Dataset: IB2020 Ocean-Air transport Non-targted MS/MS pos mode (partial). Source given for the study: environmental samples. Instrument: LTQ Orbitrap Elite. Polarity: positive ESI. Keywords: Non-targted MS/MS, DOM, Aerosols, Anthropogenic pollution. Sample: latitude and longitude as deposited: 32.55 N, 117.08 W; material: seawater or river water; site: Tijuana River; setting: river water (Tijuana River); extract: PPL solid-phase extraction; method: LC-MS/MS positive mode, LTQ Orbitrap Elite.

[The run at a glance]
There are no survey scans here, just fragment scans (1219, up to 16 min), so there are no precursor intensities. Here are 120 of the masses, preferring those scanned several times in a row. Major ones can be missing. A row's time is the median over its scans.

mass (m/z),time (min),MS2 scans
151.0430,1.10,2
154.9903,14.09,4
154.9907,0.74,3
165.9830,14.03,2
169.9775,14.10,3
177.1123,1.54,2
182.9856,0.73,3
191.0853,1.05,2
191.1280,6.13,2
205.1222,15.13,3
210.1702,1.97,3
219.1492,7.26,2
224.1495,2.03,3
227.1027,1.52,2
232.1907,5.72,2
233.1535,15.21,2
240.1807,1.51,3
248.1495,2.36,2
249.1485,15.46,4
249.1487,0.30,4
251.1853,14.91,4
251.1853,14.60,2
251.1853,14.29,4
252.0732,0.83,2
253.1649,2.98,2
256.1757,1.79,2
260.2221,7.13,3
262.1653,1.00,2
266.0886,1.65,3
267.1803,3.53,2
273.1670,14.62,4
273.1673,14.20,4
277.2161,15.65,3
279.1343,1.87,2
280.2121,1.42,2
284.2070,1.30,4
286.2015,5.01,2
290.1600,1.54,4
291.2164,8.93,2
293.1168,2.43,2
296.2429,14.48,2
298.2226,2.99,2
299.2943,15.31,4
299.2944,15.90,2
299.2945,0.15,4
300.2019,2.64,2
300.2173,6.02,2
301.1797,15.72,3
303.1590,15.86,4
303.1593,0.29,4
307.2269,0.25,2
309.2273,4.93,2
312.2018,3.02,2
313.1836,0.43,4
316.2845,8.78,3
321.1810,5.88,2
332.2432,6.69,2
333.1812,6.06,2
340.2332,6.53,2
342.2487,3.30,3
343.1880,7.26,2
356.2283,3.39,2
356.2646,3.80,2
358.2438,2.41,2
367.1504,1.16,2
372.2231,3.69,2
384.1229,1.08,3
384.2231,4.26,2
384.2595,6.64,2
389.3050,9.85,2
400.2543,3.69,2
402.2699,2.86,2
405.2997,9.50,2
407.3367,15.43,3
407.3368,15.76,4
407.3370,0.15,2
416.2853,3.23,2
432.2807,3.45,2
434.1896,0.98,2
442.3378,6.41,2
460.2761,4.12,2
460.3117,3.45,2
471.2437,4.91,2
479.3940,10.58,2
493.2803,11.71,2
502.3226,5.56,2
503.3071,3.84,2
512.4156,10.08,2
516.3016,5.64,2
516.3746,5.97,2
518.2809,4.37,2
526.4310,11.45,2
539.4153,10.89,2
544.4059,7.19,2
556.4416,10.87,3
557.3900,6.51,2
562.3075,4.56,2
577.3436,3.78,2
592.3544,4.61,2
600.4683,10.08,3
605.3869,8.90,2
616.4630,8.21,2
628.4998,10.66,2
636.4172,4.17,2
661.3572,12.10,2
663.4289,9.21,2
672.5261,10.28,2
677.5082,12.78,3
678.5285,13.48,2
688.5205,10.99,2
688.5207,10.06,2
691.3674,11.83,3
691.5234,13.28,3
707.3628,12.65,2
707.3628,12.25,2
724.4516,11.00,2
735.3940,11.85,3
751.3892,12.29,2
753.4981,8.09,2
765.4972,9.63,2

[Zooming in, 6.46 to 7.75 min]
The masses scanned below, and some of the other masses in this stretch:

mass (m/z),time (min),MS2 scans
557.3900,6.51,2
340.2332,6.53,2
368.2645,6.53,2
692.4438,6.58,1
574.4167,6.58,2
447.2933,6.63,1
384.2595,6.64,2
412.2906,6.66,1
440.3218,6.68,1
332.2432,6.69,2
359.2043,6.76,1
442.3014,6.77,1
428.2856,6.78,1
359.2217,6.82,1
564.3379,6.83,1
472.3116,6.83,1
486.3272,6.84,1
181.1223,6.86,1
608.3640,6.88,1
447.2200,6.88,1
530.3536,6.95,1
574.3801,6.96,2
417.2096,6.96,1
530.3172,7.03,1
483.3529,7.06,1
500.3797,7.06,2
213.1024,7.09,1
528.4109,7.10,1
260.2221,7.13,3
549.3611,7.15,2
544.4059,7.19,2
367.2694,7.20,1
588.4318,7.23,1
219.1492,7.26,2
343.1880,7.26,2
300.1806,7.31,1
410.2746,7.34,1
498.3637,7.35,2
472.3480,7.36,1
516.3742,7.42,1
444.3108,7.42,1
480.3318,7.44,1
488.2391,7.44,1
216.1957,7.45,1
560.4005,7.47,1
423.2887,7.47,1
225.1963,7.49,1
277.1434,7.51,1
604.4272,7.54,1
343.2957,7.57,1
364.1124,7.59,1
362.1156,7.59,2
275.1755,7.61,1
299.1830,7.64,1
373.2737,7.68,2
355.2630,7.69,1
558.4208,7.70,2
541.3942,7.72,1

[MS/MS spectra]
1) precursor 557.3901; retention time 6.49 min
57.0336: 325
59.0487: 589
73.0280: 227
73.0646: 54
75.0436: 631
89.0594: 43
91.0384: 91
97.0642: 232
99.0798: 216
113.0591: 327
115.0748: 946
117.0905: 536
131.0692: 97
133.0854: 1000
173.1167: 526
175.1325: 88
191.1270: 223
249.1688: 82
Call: Composition C27H57O11+; not identified further.
Fragment ions:
  m/z 249.1688 C12H25O5+
  m/z 191.1270 C9H19O4+
  m/z 175.1325 C9H19O3+
  m/z 173.1167 C9H17O3+
  m/z 131.0692 C6H11O3+
  m/z 117.0905 C6H13O2+
  m/z 115.0748 C6H11O2+
  m/z 113.0591 C6H9O2+
  m/z 99.0798 C6H11O+
  m/z 97.0642 C6H9O+
  m/z 91.0384 C3H7O3+
  m/z 89.0594 C4H9O2+
  m/z 75.0436 C3H7O2+
  m/z 73.0646 C4H9O+
  m/z 73.0280 C3H5O2+
  m/z 59.0487 C3H7O+
  m/z 57.0336 C3H5O+

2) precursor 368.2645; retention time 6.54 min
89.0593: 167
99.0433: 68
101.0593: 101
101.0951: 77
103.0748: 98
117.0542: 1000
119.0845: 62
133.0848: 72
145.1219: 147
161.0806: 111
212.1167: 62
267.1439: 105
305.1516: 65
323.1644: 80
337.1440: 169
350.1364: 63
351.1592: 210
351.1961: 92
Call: Likely formula C17H34O7 ([M+NH4]+, ion C17H38NO7+).
Fragment ions:
  m/z 161.0806 C7H13O4+
  m/z 145.1219 C8H17O2+
  m/z 119.0845 C9H11+
  m/z 117.0542 C5H9O3+
  m/z 103.0748 C5H11O2+
  m/z 101.0951 C6H13O+
  m/z 101.0593 C5H9O2+
  m/z 99.0433 C5H7O2+
  m/z 89.0593 C4H9O2+
Possible structures for C17H34O7 [M+NH4]+ (probability):
  CCCCOCCOCCOCCOCCOCCC(=O)OCC (0.32)
  CCCCCCOCCOCCOCCOCCOCC(=O)OC (0.20)
  something else (0.48)

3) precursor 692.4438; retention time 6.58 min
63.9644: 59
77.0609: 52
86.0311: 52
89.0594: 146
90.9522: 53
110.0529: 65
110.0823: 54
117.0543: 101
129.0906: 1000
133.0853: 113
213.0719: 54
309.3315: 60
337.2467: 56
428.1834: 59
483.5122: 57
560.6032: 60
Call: By mass alone: 129.0906 C7H13O2+, 117.0543 C5H9O3+, 89.0594 C4H9O2+.

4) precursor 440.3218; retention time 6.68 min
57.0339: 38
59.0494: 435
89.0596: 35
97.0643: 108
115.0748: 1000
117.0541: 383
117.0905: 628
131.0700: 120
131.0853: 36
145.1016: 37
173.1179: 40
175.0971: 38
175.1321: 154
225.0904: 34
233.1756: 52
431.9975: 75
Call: Likely formula C21H42O8 ([M+NH4]+, ion C21H46NO8+).
Fragment ions:
  m/z 175.1321 C9H19O3+
  m/z 131.0700 C6H11O3+
  m/z 117.0905 C6H13O2+
  m/z 117.0541 C5H9O3+
  m/z 115.0748 C6H11O2+
  m/z 97.0643 C6H9O+
  m/z 59.0494 C3H7O+
Possible structures for C21H42O8 [M+NH4]+ (probability):
  CC(O)COC(C)COC(C)COC(C)COC(C)COC(C)COCC1CO1 (in silico) (0.10)
  CC(=O)COC(C)COC(C)COC(C)COC(C)COC(C)COC(C)CO (in silico) (0.03)
  something else (0.87)

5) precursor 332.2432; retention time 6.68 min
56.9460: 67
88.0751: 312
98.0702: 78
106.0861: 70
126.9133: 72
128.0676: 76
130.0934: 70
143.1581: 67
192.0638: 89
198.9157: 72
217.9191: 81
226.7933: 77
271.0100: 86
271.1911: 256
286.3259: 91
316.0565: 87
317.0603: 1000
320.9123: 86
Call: Composition C17H34NO5+; not identified further. A better scan would help confirm this.

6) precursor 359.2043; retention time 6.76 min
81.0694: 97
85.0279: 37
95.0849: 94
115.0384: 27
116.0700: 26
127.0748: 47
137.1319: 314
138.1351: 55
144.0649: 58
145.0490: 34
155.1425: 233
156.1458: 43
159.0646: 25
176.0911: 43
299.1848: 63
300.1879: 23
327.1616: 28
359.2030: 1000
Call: By mass alone: 159.0646 C7H11O4+, 155.1425 C10H19O+, 145.0490 C6H9O4+, 144.0649 C6H10NO3+, 137.1319 C10H17+, 127.0748 C7H11O2+, 116.0700 C5H10NO2+, 115.0384 C5H7O3+, 95.0849 C7H11+, 85.0279 C4H5O2+, 81.0694 C6H9+. Formula candidates: C16H32NaO7+ 0.14.

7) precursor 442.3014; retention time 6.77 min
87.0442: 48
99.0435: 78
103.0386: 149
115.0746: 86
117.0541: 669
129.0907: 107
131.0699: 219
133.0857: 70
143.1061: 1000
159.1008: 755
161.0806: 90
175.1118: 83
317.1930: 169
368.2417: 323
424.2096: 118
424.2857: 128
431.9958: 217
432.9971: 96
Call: Tentative composition C20H44NO9+.
Fragment ions:
  m/z 175.1118 C12H15O+
  m/z 161.0806 C7H13O4+
  m/z 159.1008 C8H15O3+
  m/z 143.1061 C8H15O2+
  m/z 131.0699 C6H11O3+
  m/z 129.0907 C7H13O2+
  m/z 117.0541 C5H9O3+
  m/z 115.0746 C6H11O2+
  m/z 103.0386 C4H7O3+
  m/z 99.0435 C5H7O2+
  m/z 87.0442 C4H7O2+

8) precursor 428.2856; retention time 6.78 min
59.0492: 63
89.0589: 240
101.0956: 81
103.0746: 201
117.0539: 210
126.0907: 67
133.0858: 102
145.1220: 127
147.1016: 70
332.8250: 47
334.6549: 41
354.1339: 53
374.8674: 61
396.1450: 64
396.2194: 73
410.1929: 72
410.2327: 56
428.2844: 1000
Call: Composition C19H42NO9+; not identified further. A better scan would help confirm this.
Fragment ions:
  m/z 428.2844 precursor
  m/z 147.1016 C7H15O3+
  m/z 145.1220 C8H17O2+
  m/z 117.0539 C5H9O3+
  m/z 103.0746 C5H11O2+
  m/z 101.0956 C6H13O+
  m/z 89.0589 C4H9O2+
  m/z 59.0492 C3H7O+

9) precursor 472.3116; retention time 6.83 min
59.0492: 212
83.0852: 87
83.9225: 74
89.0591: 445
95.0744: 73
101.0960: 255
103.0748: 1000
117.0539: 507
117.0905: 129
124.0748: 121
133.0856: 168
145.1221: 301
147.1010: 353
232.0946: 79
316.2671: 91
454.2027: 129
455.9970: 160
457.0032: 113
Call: Likely formula C21H42O10 ([M+NH4]+, ion C21H46NO10+).
Fragment ions:
  m/z 147.1010 C7H15O3+
  m/z 145.1221 C8H17O2+
  m/z 117.0905 C6H13O2+
  m/z 117.0539 C5H9O3+
  m/z 103.0748 C5H11O2+
  m/z 101.0960 C6H13O+
  m/z 89.0591 C4H9O2+
  m/z 83.0852 C6H11+
  m/z 59.0492 C3H7O+
Possible structures for C21H42O10 [M+NH4]+ (probability):
  CCCCOCCOCCOCCOCCOCCOCCOCCOCC(=O)OC (0.35)
  CCCCOCCOCCOCCOCCOCCOCCOCCOCCC(=O)O (0.03)
  something else (0.62)

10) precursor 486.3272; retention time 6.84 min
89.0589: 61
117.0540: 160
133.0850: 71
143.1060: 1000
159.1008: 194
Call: Likely formula C22H44O10 ([M+NH4]+, ion C22H48NO10+).
Fragment ions:
  m/z 159.1008 C8H15O3+
  m/z 143.1060 C8H15O2+
  m/z 117.0540 C5H9O3+
  m/z 89.0589 C4H9O2+
Possible structures for C22H44O10 [M+NH4]+ (probability):
  CCCCCC(=O)OCCOCCOCCOCCOCCOCCOCCOCCO (0.53)
  something else (0.47)

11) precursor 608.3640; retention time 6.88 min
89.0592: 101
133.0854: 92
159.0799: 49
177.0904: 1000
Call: Formula candidates: C29H54NO12+ 0.75. If C29H54NO12+: fragment formulas: 177.0904 C11H13O2+, 159.0799 C11H11O+, 89.0592 C4H9O2+.

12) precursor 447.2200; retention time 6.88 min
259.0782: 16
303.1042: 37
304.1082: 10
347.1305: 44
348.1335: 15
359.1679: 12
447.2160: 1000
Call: Formula candidates: C19H36NaO10+ 0.43.

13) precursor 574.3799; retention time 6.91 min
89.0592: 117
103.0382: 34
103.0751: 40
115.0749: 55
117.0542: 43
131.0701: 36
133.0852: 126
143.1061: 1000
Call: Tentatively CCCCCC(=O)OCCOCCOCCOCCOCCOCCOCCOCCOCCOCCO (C26H52O12, [M+NH4]+). Likely class: Fatty Acyls.
Fragment ions:
  m/z 143.1061 C8H15O2+
  m/z 117.0542 C5H9O3+
  m/z 115.0749 C6H11O2+
  m/z 103.0751 C5H11O2+
  m/z 89.0592 C4H9O2+
Possible structures for C26H52O12 [M+NH4]+ (probability):
  CCCCCC(=O)OCCOCCOCCOCCOCCOCCOCCOCCOCCOCCO (0.70)
  something else (0.30)

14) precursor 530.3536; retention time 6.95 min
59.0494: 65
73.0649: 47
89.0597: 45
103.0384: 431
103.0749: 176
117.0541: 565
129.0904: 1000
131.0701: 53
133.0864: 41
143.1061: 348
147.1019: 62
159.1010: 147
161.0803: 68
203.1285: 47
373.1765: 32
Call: Likely formula C24H48O11 ([M+NH4]+, ion C24H52NO11+).
Fragment ions:
  m/z 161.0803 C7H13O4+
  m/z 159.1010 C8H15O3+
  m/z 143.1061 C8H15O2+
  m/z 131.0701 C6H11O3+
  m/z 129.0904 C7H13O2+
  m/z 117.0541 C5H9O3+
  m/z 103.0749 C5H11O2+
  m/z 103.0384 C4H7O3+
  m/z 89.0597 C4H9O2+
  m/z 73.0649 C4H9O+
  m/z 59.0494 C3H7O+

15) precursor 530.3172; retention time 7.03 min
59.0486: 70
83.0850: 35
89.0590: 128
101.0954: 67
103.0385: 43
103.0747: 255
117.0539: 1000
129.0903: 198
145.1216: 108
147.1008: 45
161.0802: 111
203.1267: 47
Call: Likely formula C23H44O12 ([M+NH4]+, ion C23H48NO12+).
Fragment ions:
  m/z 203.1267 C10H19O4+
  m/z 161.0802 C7H13O4+
  m/z 147.1008 C7H15O3+
  m/z 145.1216 C8H17O2+
  m/z 129.0903 C7H13O2+
  m/z 117.0539 C5H9O3+
  m/z 103.0747 C5H11O2+
  m/z 103.0385 C4H7O3+
  m/z 101.0954 C6H13O+
  m/z 89.0590 C4H9O2+
  m/z 59.0486 C3H7O+

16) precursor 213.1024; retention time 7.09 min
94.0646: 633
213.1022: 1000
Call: [M+H]+ of C13H12N2O: 1,3-Diphenylurea, O=C(Nc1ccccc1)Nc1ccccc1.
Fragment ions:
  m/z 213.1022 precursor
  m/z 94.0646 C6H8N+ (*Nc1ccccc1)
Possible structures for C13H12N2O [M+H]+ (probability):
  1,3-Diphenylurea, O=C(Nc1ccccc1)Nc1ccccc1 (0.97)
  something else (0.03)

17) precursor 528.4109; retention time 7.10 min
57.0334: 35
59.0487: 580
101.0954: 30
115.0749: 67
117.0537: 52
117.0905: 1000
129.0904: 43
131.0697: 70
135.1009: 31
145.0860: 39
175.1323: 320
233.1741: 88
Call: Likely formula C26H54O9 ([M+NH4]+, ion C26H58NO9+).
Fragment ions:
  m/z 233.1741 C12H25O4+
  m/z 175.1323 C9H19O3+
  m/z 131.0697 C6H11O3+
  m/z 129.0904 C7H13O2+
  m/z 117.0905 C6H13O2+
  m/z 117.0537 C5H9O3+
  m/z 115.0749 C6H11O2+
  m/z 59.0487 C3H7O+
Possible structures for C26H54O9 [M+NH4]+ (probability):
  CCOC(C)COC(C)COC(C)COC(C)COC(C)COC(C)COC(C)COC(C)CO (0.35)
  CCOCC(C)OCC(C)OCC(C)OCC(C)OCC(C)OCC(C)OCC(C)OCC(C)O (0.19)
  something else (0.46)

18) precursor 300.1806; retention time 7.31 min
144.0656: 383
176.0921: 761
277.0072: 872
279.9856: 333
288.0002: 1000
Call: Tentative composition C15H26NO5+.

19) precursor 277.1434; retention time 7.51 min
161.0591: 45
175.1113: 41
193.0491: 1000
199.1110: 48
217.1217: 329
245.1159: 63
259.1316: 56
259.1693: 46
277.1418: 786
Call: Composition C16H21O4+; not identified further.
Fragment ions:
  m/z 277.1418 precursor
  m/z 259.1316 C16H19O3+ (loss of H2O)
  m/z 245.1159 C15H17O3+ (loss of CH4O)
  m/z 217.1217 C14H17O2+ (loss of C2H4O2)
  m/z 199.1110 C14H15O+ (loss of C2H6O3)
  m/z 193.0491 C10H9O4+ (loss of C6H12)
  m/z 175.1113 C12H15O+
  m/z 161.0591 C10H9O2+

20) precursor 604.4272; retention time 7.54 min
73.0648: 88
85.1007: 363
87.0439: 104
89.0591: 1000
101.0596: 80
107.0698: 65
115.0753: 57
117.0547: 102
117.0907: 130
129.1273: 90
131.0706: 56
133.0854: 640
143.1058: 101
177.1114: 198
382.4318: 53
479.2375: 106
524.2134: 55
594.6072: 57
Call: Likely formula C28H58O12 ([M+NH4]+, ion C28H62NO12+). Likely class: Organooxygen compounds.
Fragment ions:
  m/z 177.1114 C8H17O4+
  m/z 143.1058 C8H15O2+
  m/z 131.0706 C6H11O3+
  m/z 129.1273 C8H17O+
  m/z 117.0907 C6H13O2+
  m/z 117.0547 C5H9O3+
  m/z 115.0753 C6H11O2+
  m/z 107.0698 C4H11O3+
  m/z 101.0596 C5H9O2+
  m/z 89.0591 C4H9O2+
  m/z 87.0439 C4H7O2+
  m/z 85.1007 C6H13+
  m/z 73.0648 C4H9O+
Possible structures for C28H58O12 [M+NH4]+ (probability):
  CCCCCCOCCOCCOCCOCCOCCOCCOCCOCCOCCOCCOCCO (0.49)
  CCC(C)CCOCCOCCOCCOCCOCCOCCOCCOCCOCCOCCOCCO (in silico) (0.04)
  something else (0.47)

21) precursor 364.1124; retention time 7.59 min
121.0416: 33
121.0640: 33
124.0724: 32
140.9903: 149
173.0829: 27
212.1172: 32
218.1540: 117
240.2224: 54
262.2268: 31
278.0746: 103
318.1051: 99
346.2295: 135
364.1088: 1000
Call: Tentative composition C19H21ClNO4+. The selected precursor is its M+2 isotope peak.

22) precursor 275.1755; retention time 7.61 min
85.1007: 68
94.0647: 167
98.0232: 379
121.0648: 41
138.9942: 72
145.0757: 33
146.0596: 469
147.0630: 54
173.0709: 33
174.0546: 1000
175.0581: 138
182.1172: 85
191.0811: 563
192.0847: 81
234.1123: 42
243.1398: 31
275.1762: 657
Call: Formula candidates: C16H23N2O2+ 0.73. If right, neutral C16H22N2O2, [M+H]+. If C16H23N2O2+: fragment formulas: 191.0811 C10H11N2O2+, 182.1172 C10H16NO2+, 174.0546 C10H8NO2+, 146.0596 C9H8NO+, 121.0648 C8H9O+, 98.0232 C4H4NO2+, 94.0647 C6H8N+, 85.1007 C6H13+.

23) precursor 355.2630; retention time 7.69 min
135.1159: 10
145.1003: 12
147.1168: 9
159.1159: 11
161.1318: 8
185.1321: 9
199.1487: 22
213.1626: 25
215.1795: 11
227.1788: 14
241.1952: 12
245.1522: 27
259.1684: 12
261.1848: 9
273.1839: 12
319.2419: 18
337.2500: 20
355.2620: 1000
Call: Composition C24H35O2+; not identified further. Likely class: Steroids and steroid derivatives.
Fragment ions:
  m/z 355.2620 precursor
  m/z 337.2500 C24H33O+ (loss of H2O)
  m/z 273.1839 C18H25O2+ (loss of C6H10)
  m/z 259.1684 C17H23O2+ (loss of C7H12)
  m/z 245.1522 C16H21O2+
  m/z 227.1788 C17H23+
  m/z 213.1626 C16H21+
  m/z 185.1321 C14H17+
  m/z 161.1318 C12H17+
  m/z 159.1159 C12H15+
  m/z 147.1168 C11H15+
  m/z 145.1003 C11H13+
  m/z 135.1159 C10H15+

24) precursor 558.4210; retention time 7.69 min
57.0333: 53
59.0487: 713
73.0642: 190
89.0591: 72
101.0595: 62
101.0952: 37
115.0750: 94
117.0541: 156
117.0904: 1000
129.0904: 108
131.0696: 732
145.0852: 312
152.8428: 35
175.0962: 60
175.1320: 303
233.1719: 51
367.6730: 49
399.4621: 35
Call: Tentatively PPG (9), CC(O)COC(C)COC(C)COC(C)COC(C)COC(C)COC(C)COC(C)COC(C)CO (C27H56O10, [M+NH4]+). A better scan would help confirm this.
Fragment ions:
  m/z 175.1320 C9H19O3+
  m/z 175.0962 C8H15O4+
  m/z 145.0852 C7H13O3+
  m/z 131.0696 C6H11O3+
  m/z 129.0904 C7H13O2+
  m/z 117.0904 C6H13O2+
  m/z 117.0541 C5H9O3+
  m/z 115.0750 C6H11O2+
  m/z 101.0595 C5H9O2+
  m/z 89.0591 C4H9O2+
  m/z 73.0642 C4H9O+
  m/z 59.0487 C3H7O+
  m/z 57.0333 C3H5O+
Possible structures for C27H56O10 [M+NH4]+ (probability):
  PPG (9), CC(O)COC(C)COC(C)COC(C)COC(C)COC(C)COC(C)COC(C)COC(C)CO (0.65)
  something else (0.35)

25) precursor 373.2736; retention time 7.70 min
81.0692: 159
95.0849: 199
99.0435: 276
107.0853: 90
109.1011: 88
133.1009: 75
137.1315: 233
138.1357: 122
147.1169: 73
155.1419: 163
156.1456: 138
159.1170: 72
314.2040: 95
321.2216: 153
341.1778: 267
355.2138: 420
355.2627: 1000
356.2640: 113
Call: Composition C24H37O3+; not identified further.
Fragment ions:
  m/z 355.2627 C24H35O2+ (loss of H2O)
  m/z 159.1170 C12H15+
  m/z 155.1419 C10H19O+
  m/z 147.1169 C11H15+
  m/z 137.1315 C10H17+
  m/z 109.1011 C8H13+
  m/z 107.0853 C8H11+
  m/z 99.0435 C5H7O2+
  m/z 95.0849 C7H11+
  m/z 81.0692 C6H9+

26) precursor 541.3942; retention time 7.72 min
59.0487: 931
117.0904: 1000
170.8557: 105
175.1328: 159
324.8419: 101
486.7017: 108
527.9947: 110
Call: Comes out with scan 24, and together they fit one molecule, C27H56O10, as [M+NH4]+ there and [M+H]+ here. [M+H]+ of C27H56O10, probably PPG (9), CC(O)COC(C)COC(C)COC(C)COC(C)COC(C)COC(C)COC(C)COC(C)CO. Likely class: Organooxygen compounds.
Fragment ions:
  m/z 175.1328 C9H19O3+
  m/z 117.0904 C6H13O2+
  m/z 59.0487 C3H7O+
Possible structures for C27H56O10 [M+H]+ (probability):
  PPG (9), CC(O)COC(C)COC(C)COC(C)COC(C)COC(C)COC(C)COC(C)COC(C)CO (0.90)
  something else (0.10)

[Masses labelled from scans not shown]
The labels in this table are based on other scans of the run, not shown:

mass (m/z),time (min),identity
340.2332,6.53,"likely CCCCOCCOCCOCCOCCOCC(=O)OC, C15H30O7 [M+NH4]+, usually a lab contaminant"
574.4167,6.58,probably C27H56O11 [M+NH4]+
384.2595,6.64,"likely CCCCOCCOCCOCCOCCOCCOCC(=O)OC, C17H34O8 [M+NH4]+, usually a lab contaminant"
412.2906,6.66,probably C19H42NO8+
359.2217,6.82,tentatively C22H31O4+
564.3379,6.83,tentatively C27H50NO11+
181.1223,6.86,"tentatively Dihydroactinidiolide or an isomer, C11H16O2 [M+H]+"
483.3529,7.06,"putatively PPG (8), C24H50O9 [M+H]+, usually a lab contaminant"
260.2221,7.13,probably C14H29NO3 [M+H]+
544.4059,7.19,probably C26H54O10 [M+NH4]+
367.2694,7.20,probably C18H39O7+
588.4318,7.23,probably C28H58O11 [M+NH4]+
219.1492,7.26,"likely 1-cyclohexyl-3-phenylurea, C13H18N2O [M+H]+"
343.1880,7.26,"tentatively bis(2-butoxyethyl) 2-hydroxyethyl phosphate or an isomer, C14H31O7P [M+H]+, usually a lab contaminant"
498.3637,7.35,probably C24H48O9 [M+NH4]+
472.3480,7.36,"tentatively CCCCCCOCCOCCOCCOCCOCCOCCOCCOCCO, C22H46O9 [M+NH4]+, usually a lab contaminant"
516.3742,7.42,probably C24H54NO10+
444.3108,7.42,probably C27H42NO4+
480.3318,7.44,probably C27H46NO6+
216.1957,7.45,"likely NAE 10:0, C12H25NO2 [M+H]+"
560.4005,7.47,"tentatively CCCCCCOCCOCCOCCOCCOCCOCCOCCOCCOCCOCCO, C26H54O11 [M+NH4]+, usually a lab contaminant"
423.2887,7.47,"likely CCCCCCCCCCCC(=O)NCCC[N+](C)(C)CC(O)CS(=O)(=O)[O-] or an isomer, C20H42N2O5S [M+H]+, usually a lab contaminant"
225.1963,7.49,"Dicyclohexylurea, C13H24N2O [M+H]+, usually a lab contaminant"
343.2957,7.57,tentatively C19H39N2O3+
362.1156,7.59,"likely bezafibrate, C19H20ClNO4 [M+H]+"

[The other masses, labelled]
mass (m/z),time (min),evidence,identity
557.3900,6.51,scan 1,C27H57O11+
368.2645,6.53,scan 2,probably C17H34O7 [M+NH4]+
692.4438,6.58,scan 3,not assigned
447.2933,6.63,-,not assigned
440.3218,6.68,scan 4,probably C21H42O8 [M+NH4]+
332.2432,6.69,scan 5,probably C17H34NO5+
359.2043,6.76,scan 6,not assigned
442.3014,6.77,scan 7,tentatively C20H44NO9+
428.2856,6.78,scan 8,"probably C19H42NO9+, in a PEG-type series, so probably a contaminant"
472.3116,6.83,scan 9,"probably C21H42O10 [M+NH4]+, in a PEG-type series, so probably a contaminant"
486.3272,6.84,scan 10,probably C22H44O10 [M+NH4]+
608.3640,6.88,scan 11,not assigned
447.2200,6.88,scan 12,not assigned
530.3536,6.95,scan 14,probably C24H48O11 [M+NH4]+
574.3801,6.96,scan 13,"tentatively CCCCCC(=O)OCCOCCOCCOCCOCCOCCOCCOCCOCCOCCO, C26H52O12 [M+NH4]+, usually a lab contaminant"
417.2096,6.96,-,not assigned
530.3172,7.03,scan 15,probably C23H44O12 [M+NH4]+
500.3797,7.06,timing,"probably [M+NH4]+ of the molecule that gives 483.3529 (putatively PPG (8)), usually a lab contaminant"
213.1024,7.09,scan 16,"1,3-Diphenylurea, C13H12N2O [M+H]+, usually a lab contaminant"
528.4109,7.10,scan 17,probably C26H54O9 [M+NH4]+
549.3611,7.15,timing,probably [M+Na]+ of the molecule that gives 544.4059 (C26H54O10)
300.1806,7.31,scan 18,tentatively C15H26NO5+
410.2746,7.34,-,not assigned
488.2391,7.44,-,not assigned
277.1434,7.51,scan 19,C16H21O4+
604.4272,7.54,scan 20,probably C28H58O12 [M+NH4]+
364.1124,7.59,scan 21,perhaps an isotope peak of C19H21ClNO4+
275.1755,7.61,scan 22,not assigned
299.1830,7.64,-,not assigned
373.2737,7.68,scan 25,C24H37O3+
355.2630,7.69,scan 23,C24H35O2+
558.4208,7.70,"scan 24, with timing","probably [M+NH4]+ of the molecule that gives 541.3942 (likely PPG (9)), usually a lab contaminant"
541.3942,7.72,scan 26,"likely PPG (9), C27H56O10 [M+H]+, usually a lab contaminant"

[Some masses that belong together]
- At 7.06 min, 2 masses probably come from one molecule, putatively PPG (8) (C24H50O9), usually a lab contaminant: 483.3529 [M+H]+ and 500.3797 [M+NH4]+.
- At 7.19 min, 2 masses probably come from one molecule, C26H54O10: 544.4059 [M+NH4]+ and 549.3611 [M+Na]+.
- At 7.72 min, 2 masses probably come from one molecule, likely PPG (9) (C27H56O10), usually a lab contaminant: 541.3942 [M+H]+ and 558.4208 [M+NH4]+.